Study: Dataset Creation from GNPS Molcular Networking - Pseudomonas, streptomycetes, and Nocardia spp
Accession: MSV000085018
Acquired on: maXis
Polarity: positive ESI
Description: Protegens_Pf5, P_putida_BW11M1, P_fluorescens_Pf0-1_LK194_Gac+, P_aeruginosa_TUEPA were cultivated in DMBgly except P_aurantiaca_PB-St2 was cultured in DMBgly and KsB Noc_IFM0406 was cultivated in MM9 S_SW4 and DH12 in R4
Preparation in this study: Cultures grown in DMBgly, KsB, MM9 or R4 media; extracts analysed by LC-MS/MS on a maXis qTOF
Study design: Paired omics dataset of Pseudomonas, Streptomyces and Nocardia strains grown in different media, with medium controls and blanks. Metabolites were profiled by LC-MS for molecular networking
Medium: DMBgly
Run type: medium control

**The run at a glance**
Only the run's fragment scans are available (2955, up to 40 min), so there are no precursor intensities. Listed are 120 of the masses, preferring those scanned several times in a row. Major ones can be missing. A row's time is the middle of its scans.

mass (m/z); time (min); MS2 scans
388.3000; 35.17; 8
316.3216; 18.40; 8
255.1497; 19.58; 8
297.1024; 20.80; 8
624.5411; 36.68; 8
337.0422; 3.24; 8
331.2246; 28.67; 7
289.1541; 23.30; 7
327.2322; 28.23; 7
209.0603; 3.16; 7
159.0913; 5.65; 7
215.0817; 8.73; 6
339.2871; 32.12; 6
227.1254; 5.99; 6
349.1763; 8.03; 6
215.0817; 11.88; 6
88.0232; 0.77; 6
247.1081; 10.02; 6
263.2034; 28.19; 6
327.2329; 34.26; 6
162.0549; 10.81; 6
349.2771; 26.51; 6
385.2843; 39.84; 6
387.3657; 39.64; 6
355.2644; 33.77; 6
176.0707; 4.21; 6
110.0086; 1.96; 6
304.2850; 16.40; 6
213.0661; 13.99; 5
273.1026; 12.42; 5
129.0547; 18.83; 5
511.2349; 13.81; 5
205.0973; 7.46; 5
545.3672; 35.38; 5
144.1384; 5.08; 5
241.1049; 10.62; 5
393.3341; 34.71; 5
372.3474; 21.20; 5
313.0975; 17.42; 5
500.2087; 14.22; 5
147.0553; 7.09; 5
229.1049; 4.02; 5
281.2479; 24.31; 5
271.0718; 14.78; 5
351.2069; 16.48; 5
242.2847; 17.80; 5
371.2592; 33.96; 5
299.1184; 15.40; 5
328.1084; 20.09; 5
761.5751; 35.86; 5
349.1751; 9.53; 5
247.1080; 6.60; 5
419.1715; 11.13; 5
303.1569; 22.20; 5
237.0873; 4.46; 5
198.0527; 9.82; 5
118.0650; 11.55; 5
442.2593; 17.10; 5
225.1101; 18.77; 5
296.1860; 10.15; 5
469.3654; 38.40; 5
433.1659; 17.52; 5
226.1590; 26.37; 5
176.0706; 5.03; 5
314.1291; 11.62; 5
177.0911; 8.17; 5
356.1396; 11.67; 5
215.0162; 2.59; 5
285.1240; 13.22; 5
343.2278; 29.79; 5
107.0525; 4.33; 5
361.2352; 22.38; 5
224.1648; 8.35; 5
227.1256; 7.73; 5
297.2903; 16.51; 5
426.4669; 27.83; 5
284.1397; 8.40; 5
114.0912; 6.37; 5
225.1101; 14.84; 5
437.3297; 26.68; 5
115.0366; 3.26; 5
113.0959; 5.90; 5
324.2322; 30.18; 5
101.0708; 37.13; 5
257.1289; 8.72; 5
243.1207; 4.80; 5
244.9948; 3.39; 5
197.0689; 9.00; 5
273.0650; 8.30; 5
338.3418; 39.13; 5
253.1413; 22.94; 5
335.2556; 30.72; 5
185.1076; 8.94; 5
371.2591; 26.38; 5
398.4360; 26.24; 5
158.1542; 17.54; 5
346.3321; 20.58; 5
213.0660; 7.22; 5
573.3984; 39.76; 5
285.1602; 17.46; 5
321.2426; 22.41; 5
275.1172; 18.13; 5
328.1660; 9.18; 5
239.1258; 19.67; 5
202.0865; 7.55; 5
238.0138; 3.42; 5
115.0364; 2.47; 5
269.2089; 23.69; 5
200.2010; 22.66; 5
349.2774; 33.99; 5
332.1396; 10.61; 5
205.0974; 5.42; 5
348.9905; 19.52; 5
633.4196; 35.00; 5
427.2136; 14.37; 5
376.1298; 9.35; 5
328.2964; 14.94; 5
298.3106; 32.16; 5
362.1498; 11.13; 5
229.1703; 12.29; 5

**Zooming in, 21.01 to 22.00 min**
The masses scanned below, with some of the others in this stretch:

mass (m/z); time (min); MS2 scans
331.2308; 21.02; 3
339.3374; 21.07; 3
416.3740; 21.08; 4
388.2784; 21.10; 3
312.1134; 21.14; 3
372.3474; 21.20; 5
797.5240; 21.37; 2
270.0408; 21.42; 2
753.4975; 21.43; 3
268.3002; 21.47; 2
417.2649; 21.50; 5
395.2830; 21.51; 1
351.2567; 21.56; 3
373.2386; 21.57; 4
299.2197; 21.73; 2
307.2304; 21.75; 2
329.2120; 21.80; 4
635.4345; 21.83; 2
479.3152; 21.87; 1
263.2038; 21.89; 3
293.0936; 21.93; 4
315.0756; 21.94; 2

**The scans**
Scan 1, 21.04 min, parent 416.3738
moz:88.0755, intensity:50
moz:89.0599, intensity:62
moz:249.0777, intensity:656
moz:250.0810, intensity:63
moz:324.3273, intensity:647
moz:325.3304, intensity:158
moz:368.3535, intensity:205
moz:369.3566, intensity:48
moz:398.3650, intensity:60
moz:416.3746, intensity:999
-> Likely formula C24H49NO4 ([M+H]+, ion C24H50NO4+). Estimated probability 0.77.
Fragment ions: 88.0755 C4H10NO+ | 324.3273 C21H42NO+ (loss of C3H8O3) | 368.3535 C23H46NO2+ (loss of CH4O2) | 398.3650 C24H48NO3+ (loss of H2O) | 416.3746 precursor

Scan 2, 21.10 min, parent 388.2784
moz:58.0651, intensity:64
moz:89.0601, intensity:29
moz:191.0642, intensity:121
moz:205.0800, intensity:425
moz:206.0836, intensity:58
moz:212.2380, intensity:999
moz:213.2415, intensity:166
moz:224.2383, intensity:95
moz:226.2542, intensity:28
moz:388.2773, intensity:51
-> Low-mass fragments fit 58.0651 C3H8N+. Candidate ion formulas, none certain: C23H38N3S+, score 0.27.

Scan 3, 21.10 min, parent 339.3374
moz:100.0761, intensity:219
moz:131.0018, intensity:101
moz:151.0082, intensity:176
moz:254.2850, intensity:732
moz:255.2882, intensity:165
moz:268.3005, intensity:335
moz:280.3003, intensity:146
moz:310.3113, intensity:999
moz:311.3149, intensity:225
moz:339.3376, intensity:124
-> Likely formula C21H42N2O ([M+H]+, ion C21H43N2O+). Estimated probability 0.83.
Fragment ions: 100.0761 C5H10NO+ | 254.2850 C17H36N+ (loss of C4H7NO) | 268.3005 C18H38N+ (loss of C3H5NO) | 280.3003 C19H38N+ (loss of C2H5NO) | 310.3113 C20H40NO+ (loss of CH3N) | 339.3376 precursor

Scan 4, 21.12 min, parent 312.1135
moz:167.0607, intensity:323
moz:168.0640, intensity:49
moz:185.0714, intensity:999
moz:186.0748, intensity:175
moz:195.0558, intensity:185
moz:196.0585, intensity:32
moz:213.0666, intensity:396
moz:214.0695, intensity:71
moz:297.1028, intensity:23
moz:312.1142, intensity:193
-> Likely formula C20H13N3O ([M+H]+, ion C20H14N3O+). Estimated probability 0.96.
Fragment ions: 167.0607 C11H7N2+ | 185.0714 C11H9N2O+ | 195.0558 C12H7N2O+ | 312.1142 precursor
Possible structures for C20H13N3O [M+H]+ (probability): (1H-Indol-3-yl)(9H-pyrido[3,4-b]indol-1-yl)methanone, O=C(c1c[nH]c2ccccc12)c1nccc2c1[nH]c1ccccc12 0.16 | Marinoquinoline F, O=C(c1c[nH]c2ccccc12)c1nc2ccccc2c2cc[nH]c12 0.10 | none of these 0.74

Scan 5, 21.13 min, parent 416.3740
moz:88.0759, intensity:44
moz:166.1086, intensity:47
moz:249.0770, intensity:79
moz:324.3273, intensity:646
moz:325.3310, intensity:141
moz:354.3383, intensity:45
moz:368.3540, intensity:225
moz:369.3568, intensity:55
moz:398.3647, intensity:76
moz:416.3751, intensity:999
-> Likely formula C24H49NO4 ([M+H]+, ion C24H50NO4+). Estimated probability 0.78.
Fragment ions: 88.0759 C4H10NO+ | 166.1086 C6H16NO4+ | 324.3273 C21H42NO+ (loss of C3H8O3) | 354.3383 C22H44NO2+ (loss of C2H6O2) | 368.3540 C23H46NO2+ (loss of CH4O2) | 398.3647 C24H48NO3+ (loss of H2O) | 416.3751 precursor

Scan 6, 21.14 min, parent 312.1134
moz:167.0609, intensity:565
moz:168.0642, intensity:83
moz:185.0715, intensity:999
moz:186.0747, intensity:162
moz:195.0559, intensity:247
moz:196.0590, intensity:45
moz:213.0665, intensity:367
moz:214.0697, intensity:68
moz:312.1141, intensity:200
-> Likely formula C20H13N3O ([M+H]+, ion C20H14N3O+). Estimated probability 0.95.
Fragment ions: 167.0609 C11H7N2+ | 185.0715 C11H9N2O+ | 195.0559 C12H7N2O+ | 312.1141 precursor
Possible structures for C20H13N3O [M+H]+ (probability): (1H-Indol-3-yl)(9H-pyrido[3,4-b]indol-1-yl)methanone, O=C(c1c[nH]c2ccccc12)c1nccc2c1[nH]c1ccccc12 0.16 | Marinoquinoline F, O=C(c1c[nH]c2ccccc12)c1nc2ccccc2c2cc[nH]c12 0.10 | none of these 0.74

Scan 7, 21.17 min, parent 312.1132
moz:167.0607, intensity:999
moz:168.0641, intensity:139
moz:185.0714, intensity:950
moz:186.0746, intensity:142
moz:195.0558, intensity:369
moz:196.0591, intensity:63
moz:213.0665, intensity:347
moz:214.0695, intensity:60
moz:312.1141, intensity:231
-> Likely formula C20H13N3O ([M+H]+, ion C20H14N3O+). Estimated probability 0.98.
Fragment ions: 167.0607 C11H7N2+ | 185.0714 C11H9N2O+ | 195.0558 C12H7N2O+ | 312.1141 precursor
Possible structures for C20H13N3O [M+H]+ (probability): (1H-Indol-3-yl)(9H-pyrido[3,4-b]indol-1-yl)methanone, O=C(c1c[nH]c2ccccc12)c1nccc2c1[nH]c1ccccc12 0.50 | Marinoquinoline F, O=C(c1c[nH]c2ccccc12)c1nc2ccccc2c2cc[nH]c12 0.12 | none of these 0.38

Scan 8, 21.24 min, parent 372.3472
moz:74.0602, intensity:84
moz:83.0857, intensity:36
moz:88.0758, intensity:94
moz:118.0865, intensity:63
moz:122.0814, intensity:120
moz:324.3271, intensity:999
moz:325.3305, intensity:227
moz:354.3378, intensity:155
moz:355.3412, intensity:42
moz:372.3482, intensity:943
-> Tentatively N,N-bis(2-hydroxyethyl)octadec-9-en-1-amine oxide, CCCCCCCCC=CCCCCCCCC[N+]([O-])(CCO)CCO or a related isomer (C22H45NO3, [M+H]+). Estimated probability 0.59.
Fragment ions: 74.0602 C3H8NO+ | 88.0758 C4H10NO+ | 118.0865 C5H12NO2+ | 122.0814 C4H12NO3+ | 324.3271 C21H42NO+ (loss of CH4O2) | 354.3378 C22H44NO2+ (loss of H2O) | 372.3482 precursor

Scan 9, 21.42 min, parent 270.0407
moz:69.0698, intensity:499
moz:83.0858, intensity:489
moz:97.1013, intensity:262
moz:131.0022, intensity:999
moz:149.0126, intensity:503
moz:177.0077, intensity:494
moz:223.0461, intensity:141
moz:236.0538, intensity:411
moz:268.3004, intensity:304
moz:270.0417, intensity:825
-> Best ion formula, uncertain: C15H12NS2+. This ion alone may not settle the call. Some main peaks are unassigned, so the spectrum may be mixed.

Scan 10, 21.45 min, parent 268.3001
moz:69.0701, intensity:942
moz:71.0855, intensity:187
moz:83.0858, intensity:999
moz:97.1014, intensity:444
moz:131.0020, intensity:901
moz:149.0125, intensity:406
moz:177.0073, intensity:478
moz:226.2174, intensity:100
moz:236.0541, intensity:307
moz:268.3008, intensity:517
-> Ion formula C18H38N+; adduct and structure open. Estimated probability 1.00.
Fragment ions: 69.0701 C5H9+ | 71.0855 C5H11+ | 83.0858 C6H11+ | 97.1014 C7H13+ | 268.3008 precursor

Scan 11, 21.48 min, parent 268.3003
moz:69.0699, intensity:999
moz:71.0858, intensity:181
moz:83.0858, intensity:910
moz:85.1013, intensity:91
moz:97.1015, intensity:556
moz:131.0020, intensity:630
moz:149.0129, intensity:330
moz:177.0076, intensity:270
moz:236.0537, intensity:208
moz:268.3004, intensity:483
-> Ion formula C18H38N+; adduct and structure open. Estimated probability 1.00.
Fragment ions: 69.0699 C5H9+ | 71.0858 C5H11+ | 83.0858 C6H11+ | 85.1013 C6H13+ | 97.1015 C7H13+ | 268.3004 precursor

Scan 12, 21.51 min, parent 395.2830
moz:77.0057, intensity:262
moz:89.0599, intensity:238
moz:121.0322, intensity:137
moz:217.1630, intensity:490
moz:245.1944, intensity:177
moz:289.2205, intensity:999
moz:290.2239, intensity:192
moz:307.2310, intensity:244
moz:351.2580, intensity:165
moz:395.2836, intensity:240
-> Likely formula C20H42O5S ([M+H]+, ion C20H43O5S+). Estimated probability 0.72.
Fragment ions: 77.0057 C2H5OS+ | 121.0322 C4H9O2S+ | 217.1630 C12H25OS+ | 245.1944 C14H29OS+ | 289.2205 C16H33O2S+ | 307.2310 C16H35O3S+ (loss of C4H8O2) | 351.2580 C18H39O4S+ (loss of C2H4O) | 395.2836 precursor

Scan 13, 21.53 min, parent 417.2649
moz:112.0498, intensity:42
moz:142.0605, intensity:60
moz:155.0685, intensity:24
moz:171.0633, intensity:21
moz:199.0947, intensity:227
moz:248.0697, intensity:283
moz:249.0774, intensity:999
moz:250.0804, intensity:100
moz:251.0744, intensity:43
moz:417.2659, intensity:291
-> Appears at about the same time as scan 12, and together they fit one molecule, C20H42O5S, as [M+H]+ there and [M+Na]+ here. That would make the ion C20H42NaO5S+.
Fragment ions: 199.0947 C8H16NaO4+ | 249.0774 C8H18NaO5S+ | 417.2659 precursor
Possible structures for C20H42O5S [M+Na]+ (probability): CCCCCCCCCCCC[S+]([O-])CCOCCOCCOCCO (in silico) 0.14 | none of these 0.86

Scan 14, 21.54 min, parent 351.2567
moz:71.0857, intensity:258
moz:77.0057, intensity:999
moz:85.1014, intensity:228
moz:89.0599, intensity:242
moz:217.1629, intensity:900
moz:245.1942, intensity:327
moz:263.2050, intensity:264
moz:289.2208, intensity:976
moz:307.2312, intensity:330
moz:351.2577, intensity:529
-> Precursor ion composition C18H39O4S+; no structure assigned.
Fragment ions: 71.0857 C5H11+ | 77.0057 C2H5OS+ | 85.1014 C6H13+ | 217.1629 C12H25OS+ | 245.1942 C14H29OS+ | 263.2050 C14H31O2S+ (loss of C4H8O2) | 289.2208 C16H33O2S+ (loss of C2H6O2) | 307.2312 C16H35O3S+ (loss of C2H4O) | 351.2577 precursor

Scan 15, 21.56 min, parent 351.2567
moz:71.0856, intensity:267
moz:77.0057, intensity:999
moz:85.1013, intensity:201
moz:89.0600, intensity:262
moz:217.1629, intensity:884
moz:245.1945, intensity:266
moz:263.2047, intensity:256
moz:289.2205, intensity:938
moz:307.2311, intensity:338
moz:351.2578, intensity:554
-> Formula only (level 4): ion C18H39O4S+; adduct uncertain.
Fragment ions: 71.0856 C5H11+ | 77.0057 C2H5OS+ | 85.1013 C6H13+ | 217.1629 C12H25OS+ | 245.1945 C14H29OS+ | 263.2047 C14H31O2S+ (loss of C4H8O2) | 289.2205 C16H33O2S+ (loss of C2H6O2) | 307.2311 C16H35O3S+ (loss of C2H4O) | 351.2578 precursor

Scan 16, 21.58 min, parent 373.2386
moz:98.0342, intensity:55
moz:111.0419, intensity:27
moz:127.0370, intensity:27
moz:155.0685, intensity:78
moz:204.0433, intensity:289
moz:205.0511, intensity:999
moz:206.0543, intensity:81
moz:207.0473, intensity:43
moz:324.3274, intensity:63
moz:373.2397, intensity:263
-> Best ion formula, uncertain: C18H38NaO4S+. Estimated probability 0.68.
Fragment ions: 155.0685 C6H12NaO3+ | 205.0511 C6H14NaO4S+ | 373.2397 precursor
Possible structures for C18H38O4S [M+Na]+ (probability): CCCCCCCCCCCCS(=O)CCOCCOCCO (in silico) 0.13 | none of these 0.87

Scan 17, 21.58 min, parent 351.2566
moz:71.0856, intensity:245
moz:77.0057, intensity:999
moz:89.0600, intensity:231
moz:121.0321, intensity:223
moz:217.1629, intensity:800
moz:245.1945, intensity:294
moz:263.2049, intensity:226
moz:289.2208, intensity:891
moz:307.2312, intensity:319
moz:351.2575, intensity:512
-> Best formula C18H38O4S as [M+H]+; not identified further.
Fragment ions: 71.0856 C5H11+ | 77.0057 C2H5OS+ | 121.0321 C4H9O2S+ | 217.1629 C12H25OS+ | 245.1945 C14H29OS+ | 263.2049 C14H31O2S+ (loss of C4H8O2) | 289.2208 C16H33O2S+ (loss of C2H6O2) | 307.2312 C16H35O3S+ (loss of C2H4O) | 351.2575 precursor

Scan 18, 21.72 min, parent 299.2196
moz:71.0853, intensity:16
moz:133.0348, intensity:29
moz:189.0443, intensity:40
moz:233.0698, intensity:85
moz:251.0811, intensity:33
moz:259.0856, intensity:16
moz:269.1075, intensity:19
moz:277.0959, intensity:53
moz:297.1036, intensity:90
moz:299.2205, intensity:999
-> Low-mass fragments fit 71.0853 C5H11+.

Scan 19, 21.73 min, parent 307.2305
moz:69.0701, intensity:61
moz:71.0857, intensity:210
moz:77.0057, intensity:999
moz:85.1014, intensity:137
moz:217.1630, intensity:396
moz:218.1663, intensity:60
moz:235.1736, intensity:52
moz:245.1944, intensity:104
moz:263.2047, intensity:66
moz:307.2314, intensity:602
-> Tentatively 2-(2-dodecylsulfinylethoxy)ethanol, CCCCCCCCCCCCS(=O)CCOCCO or a related isomer (C16H34O3S, [M+H]+). Estimated probability 0.52.
Fragment ions: 69.0701 C5H9+ | 71.0857 C5H11+ | 77.0057 C2H5OS+ | 85.1014 C6H13+ | 217.1630 C12H25OS+ (loss of C4H10O2) | 235.1736 C12H27O2S+ (loss of C4H8O) | 245.1944 C14H29OS+ (loss of C2H6O2) | 263.2047 C14H31O2S+ (loss of C2H4O) | 307.2314 precursor
Possible structures for C16H34O3S [M+H]+ (probability): 2-(2-dodecylsulfinylethoxy)ethanol, CCCCCCCCCCCCS(=O)CCOCCO 0.46 | none of these 0.54

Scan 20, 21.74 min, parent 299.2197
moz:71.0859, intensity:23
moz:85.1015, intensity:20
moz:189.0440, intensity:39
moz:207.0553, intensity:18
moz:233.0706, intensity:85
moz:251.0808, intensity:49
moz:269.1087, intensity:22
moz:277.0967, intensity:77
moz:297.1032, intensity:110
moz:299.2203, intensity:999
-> Low-mass fragments fit 85.1015 C6H13+, 71.0859 C5H11+.

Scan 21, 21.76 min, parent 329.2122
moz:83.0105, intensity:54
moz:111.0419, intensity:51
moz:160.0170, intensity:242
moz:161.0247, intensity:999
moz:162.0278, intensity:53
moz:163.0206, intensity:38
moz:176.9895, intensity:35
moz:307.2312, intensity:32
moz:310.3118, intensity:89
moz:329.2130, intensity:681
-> Comes out with scan 19, and the two masses fit one molecule, C16H34O3S, as [M+H]+ there and [M+Na]+ here. Tentatively 2-(2-dodecylsulfinylethoxy)ethanol, CCCCCCCCCCCCS(=O)CCOCCO or a related isomer (C16H34O3S, [M+Na]+). Estimated probability 0.63.
Fragment ions: 83.0105 C2H4NaO2+ | 111.0419 C4H8NaO2+ | 161.0247 C4H10NaO3S+ | 329.2130 precursor

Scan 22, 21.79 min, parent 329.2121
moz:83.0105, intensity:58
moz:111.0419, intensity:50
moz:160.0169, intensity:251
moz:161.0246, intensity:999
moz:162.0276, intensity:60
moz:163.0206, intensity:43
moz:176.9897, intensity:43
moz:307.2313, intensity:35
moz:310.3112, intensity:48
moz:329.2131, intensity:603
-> Elutes with scan 19, and together they fit one molecule, C16H34O3S, as [M+H]+ there and [M+Na]+ here. Tentatively 2-(2-dodecylsulfinylethoxy)ethanol, CCCCCCCCCCCCS(=O)CCOCCO or a related isomer (C16H34O3S, [M+Na]+). Estimated probability 0.63.
Fragment ions: 83.0105 C2H4NaO2+ | 111.0419 C4H8NaO2+ | 329.2131 precursor

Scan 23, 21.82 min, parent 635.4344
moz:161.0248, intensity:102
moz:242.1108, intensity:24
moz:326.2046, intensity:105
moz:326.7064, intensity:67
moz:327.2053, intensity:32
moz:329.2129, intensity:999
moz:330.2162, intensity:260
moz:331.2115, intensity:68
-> Tentatively 2-(2-dodecylsulfinylethoxy)ethanol, CCCCCCCCCCCCS(=O)CCOCCO or a related isomer (C16H34O3S, [2M+Na]+). Estimated probability 0.66. Likely class: Organooxygen compounds. This ion alone may not settle the call.
Fragment ions: 161.0248 C4H10NaO3S+

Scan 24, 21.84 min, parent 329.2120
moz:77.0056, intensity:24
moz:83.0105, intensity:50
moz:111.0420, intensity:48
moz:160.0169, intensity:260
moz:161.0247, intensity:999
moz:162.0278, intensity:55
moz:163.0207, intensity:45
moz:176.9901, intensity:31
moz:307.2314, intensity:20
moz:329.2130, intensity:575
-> Appears at about the same time as scan 19, and together they fit one molecule, C16H34O3S, as [M+H]+ there and [M+Na]+ here. Tentatively 2-(2-dodecylsulfinylethoxy)ethanol, CCCCCCCCCCCCS(=O)CCOCCO or a related isomer (C16H34O3S, [M+Na]+). Estimated probability 0.63. Likely class: Organooxygen compounds.
Fragment ions: 83.0105 C2H4NaO2+ | 111.0420 C4H8NaO2+ | 329.2130 precursor

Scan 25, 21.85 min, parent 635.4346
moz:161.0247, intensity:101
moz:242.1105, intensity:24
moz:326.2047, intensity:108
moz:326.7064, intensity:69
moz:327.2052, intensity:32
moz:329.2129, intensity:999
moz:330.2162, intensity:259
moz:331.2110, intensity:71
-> Tentatively 2-(2-dodecylsulfinylethoxy)ethanol, CCCCCCCCCCCCS(=O)CCOCCO or a related isomer (C16H34O3S, [2M+Na]+). This ion alone may not settle the call. Estimated probability 0.66.
Fragment ions: 161.0247 C4H10NaO3S+

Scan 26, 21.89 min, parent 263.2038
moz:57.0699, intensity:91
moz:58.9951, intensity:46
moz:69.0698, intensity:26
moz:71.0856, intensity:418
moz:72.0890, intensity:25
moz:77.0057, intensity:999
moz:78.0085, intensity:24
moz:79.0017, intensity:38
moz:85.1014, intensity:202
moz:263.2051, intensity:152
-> Low-mass fragments fit 85.1014 C6H13+, 71.0856 C5H11+, 57.0699 C4H9+. Candidate ion formulas, none certain: C14H31O2S+, score 0.41.

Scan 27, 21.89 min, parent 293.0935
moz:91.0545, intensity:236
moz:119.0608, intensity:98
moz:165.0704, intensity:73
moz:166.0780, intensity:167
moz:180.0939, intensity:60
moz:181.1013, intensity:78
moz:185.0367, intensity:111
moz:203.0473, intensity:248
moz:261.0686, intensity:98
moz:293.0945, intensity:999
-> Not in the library, but it fragments like Tri-o-tolyl phosphate (Cc1ccccc1OP(=O)(Oc1ccccc1C)Oc1ccccc1C) offset by -76.0313 = -C6H4. (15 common, 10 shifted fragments) Ion C15H18O4P+, neutral C15H17O4P. The link is tentative.
Fragment ions: 91.0545 C7H7+ | 165.0704 C13H9+ | 166.0780 C13H10+• | 180.0939 C14H12+• | 181.1013 C14H13+ | 185.0367 C8H10O3P+ | 203.0473 C8H12O4P+ (loss of C7H6) | 261.0686 C14H14O3P+ (loss of CH4O) | 293.0945 precursor

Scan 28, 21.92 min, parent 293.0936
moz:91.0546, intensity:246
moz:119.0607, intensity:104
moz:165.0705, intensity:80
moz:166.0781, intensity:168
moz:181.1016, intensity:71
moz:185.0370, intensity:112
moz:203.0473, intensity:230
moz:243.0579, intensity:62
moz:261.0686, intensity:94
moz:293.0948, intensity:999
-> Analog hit: Tri-o-tolyl phosphate | Cc1ccccc1OP(=O)(Oc1ccccc1C)Oc1ccccc1C | [M+H]+ | delta -76.0313 | -C6H4. (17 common, 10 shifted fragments) Ion C15H18O4P+, neutral C15H17O4P. The formula is firmer than the structure.
Fragment ions: 91.0546 C7H7+ | 165.0705 C13H9+ | 166.0781 C13H10+• | 181.1016 C14H13+ | 185.0370 C8H10O3P+ | 203.0473 C8H12O4P+ (loss of C7H6) | 261.0686 C14H14O3P+ (loss of CH4O) | 293.0948 precursor

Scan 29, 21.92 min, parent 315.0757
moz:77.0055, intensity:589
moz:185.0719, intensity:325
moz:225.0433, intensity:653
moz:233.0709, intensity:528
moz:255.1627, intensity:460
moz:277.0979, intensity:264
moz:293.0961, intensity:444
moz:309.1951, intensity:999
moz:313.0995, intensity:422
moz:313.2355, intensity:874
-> Comes out with scan 28, and the two masses fit one molecule, C15H17O4P, as [M+H]+ there and [M+Na]+ here. That would make the ion C15H17NaO4P+.

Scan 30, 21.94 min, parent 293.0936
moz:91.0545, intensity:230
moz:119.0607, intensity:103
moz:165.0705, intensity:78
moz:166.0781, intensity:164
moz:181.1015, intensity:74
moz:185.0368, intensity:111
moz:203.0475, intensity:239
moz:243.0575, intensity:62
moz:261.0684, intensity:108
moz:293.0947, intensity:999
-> Level 3: related to the [M+H]+ ion of Tri-o-tolyl phosphate, Cc1ccccc1OP(=O)(Oc1ccccc1C)Oc1ccccc1C, with -C6H4 (-76.0313 Da). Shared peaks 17, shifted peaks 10. Likely C15H17O4P, observed as [M+H]+. The link is tentative.
Fragment ions: 91.0545 C7H7+ | 165.0705 C13H9+ | 166.0781 C13H10+• | 181.1015 C14H13+ | 185.0368 C8H10O3P+ | 203.0475 C8H12O4P+ (loss of C7H6) | 261.0684 C14H14O3P+ (loss of CH4O) | 293.0947 precursor

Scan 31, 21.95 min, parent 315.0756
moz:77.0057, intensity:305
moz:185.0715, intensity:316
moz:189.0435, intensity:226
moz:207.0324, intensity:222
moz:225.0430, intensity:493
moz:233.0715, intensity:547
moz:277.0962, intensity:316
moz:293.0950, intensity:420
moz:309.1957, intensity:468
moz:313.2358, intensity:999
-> Comes out with scan 28, and together they fit one molecule, C15H17O4P, as [M+H]+ there and [M+Na]+ here. Without that clue: Not annotated.

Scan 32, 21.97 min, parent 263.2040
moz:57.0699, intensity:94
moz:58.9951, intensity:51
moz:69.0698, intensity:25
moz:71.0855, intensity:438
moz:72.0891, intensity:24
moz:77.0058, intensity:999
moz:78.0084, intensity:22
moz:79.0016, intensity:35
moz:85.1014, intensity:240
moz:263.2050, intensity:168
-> Low-mass fragments fit 85.1014 C6H13+, 71.0855 C5H11+, 57.0699 C4H9+. Candidate ion formulas, none certain: C14H31O2S+, score 0.33.

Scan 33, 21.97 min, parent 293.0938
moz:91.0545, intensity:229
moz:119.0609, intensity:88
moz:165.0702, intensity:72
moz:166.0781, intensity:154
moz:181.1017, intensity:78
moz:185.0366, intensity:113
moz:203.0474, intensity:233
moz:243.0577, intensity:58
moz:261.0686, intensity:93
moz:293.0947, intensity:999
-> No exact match. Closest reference: Tri-o-tolyl phosphate, Cc1ccccc1OP(=O)(Oc1ccccc1C)Oc1ccccc1C ([M+H]+ 369.1250), shifted by -76.0313 (-C6H4). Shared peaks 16, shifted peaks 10. Formula C15H17O4P, [M+H]+. Treat the relationship as a lead only.
Fragment ions: 91.0545 C7H7+ | 165.0702 C13H9+ | 166.0781 C13H10+• | 181.1017 C14H13+ | 185.0366 C8H10O3P+ | 203.0474 C8H12O4P+ (loss of C7H6) | 261.0686 C14H14O3P+ (loss of CH4O) | 293.0947 precursor

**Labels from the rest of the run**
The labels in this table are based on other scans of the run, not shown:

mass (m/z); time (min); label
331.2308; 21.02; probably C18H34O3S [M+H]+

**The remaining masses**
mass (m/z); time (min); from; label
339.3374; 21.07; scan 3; probably C21H42N2O [M+H]+
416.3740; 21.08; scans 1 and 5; probably C24H49NO4 [M+H]+
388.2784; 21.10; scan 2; unknown
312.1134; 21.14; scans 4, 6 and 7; probably C20H13N3O [M+H]+
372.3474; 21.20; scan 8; tentatively N,N-bis(2-hydroxyethyl)octadec-9-en-1-amine oxide or an isomer, C22H45NO3 [M+H]+, usually a lab contaminant
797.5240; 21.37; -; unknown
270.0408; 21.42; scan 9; tentatively C15H12NS2+ (the spectrum may be mixed)
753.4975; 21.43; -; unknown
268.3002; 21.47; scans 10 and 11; C18H38N+
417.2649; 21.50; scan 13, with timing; probably [M+Na]+ of the molecule that gives 395.2830 (C20H42O5S)
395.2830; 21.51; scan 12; probably C20H42O5S [M+H]+
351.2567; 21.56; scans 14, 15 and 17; probably C18H38O4S [M+H]+
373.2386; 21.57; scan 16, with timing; probably [M+Na]+ of the molecule that gives 351.2567 (C18H38O4S)
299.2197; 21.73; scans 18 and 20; unknown
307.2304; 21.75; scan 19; tentatively 2-(2-dodecylsulfinylethoxy)ethanol or an isomer, C16H34O3S [M+H]+
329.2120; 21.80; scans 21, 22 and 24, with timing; probably [M+Na]+ of the molecule that gives 307.2304 (tentatively 2-(2-dodecylsulfinylethoxy)ethanol or an isomer)
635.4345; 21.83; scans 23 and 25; tentatively 2-(2-dodecylsulfinylethoxy)ethanol or an isomer, C16H34O3S [2M+Na]+
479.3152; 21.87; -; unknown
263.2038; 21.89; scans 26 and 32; unknown
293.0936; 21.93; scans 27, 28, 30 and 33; probably C15H17O4P [M+H]+
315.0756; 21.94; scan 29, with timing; probably [M+Na]+ of the molecule that gives 293.0936 (C15H17O4P)

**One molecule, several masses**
- At 21.51 min, 2 masses probably come from one molecule, C20H42O5S: 395.2830 [M+H]+ and 417.2649 [M+Na]+.
- At 21.56 min, 2 masses probably come from one molecule, C18H38O4S: 351.2567 [M+H]+ and 373.2386 [M+Na]+.
- At 21.75 min, 2 masses probably come from one molecule, tentatively 2-(2-dodecylsulfinylethoxy)ethanol or an isomer (C16H34O3S): 307.2304 [M+H]+ and 329.2120 [M+Na]+.
- At 21.93 min, 2 masses probably come from one molecule, C15H17O4P: 293.0936 [M+H]+ and 315.0756 [M+Na]+.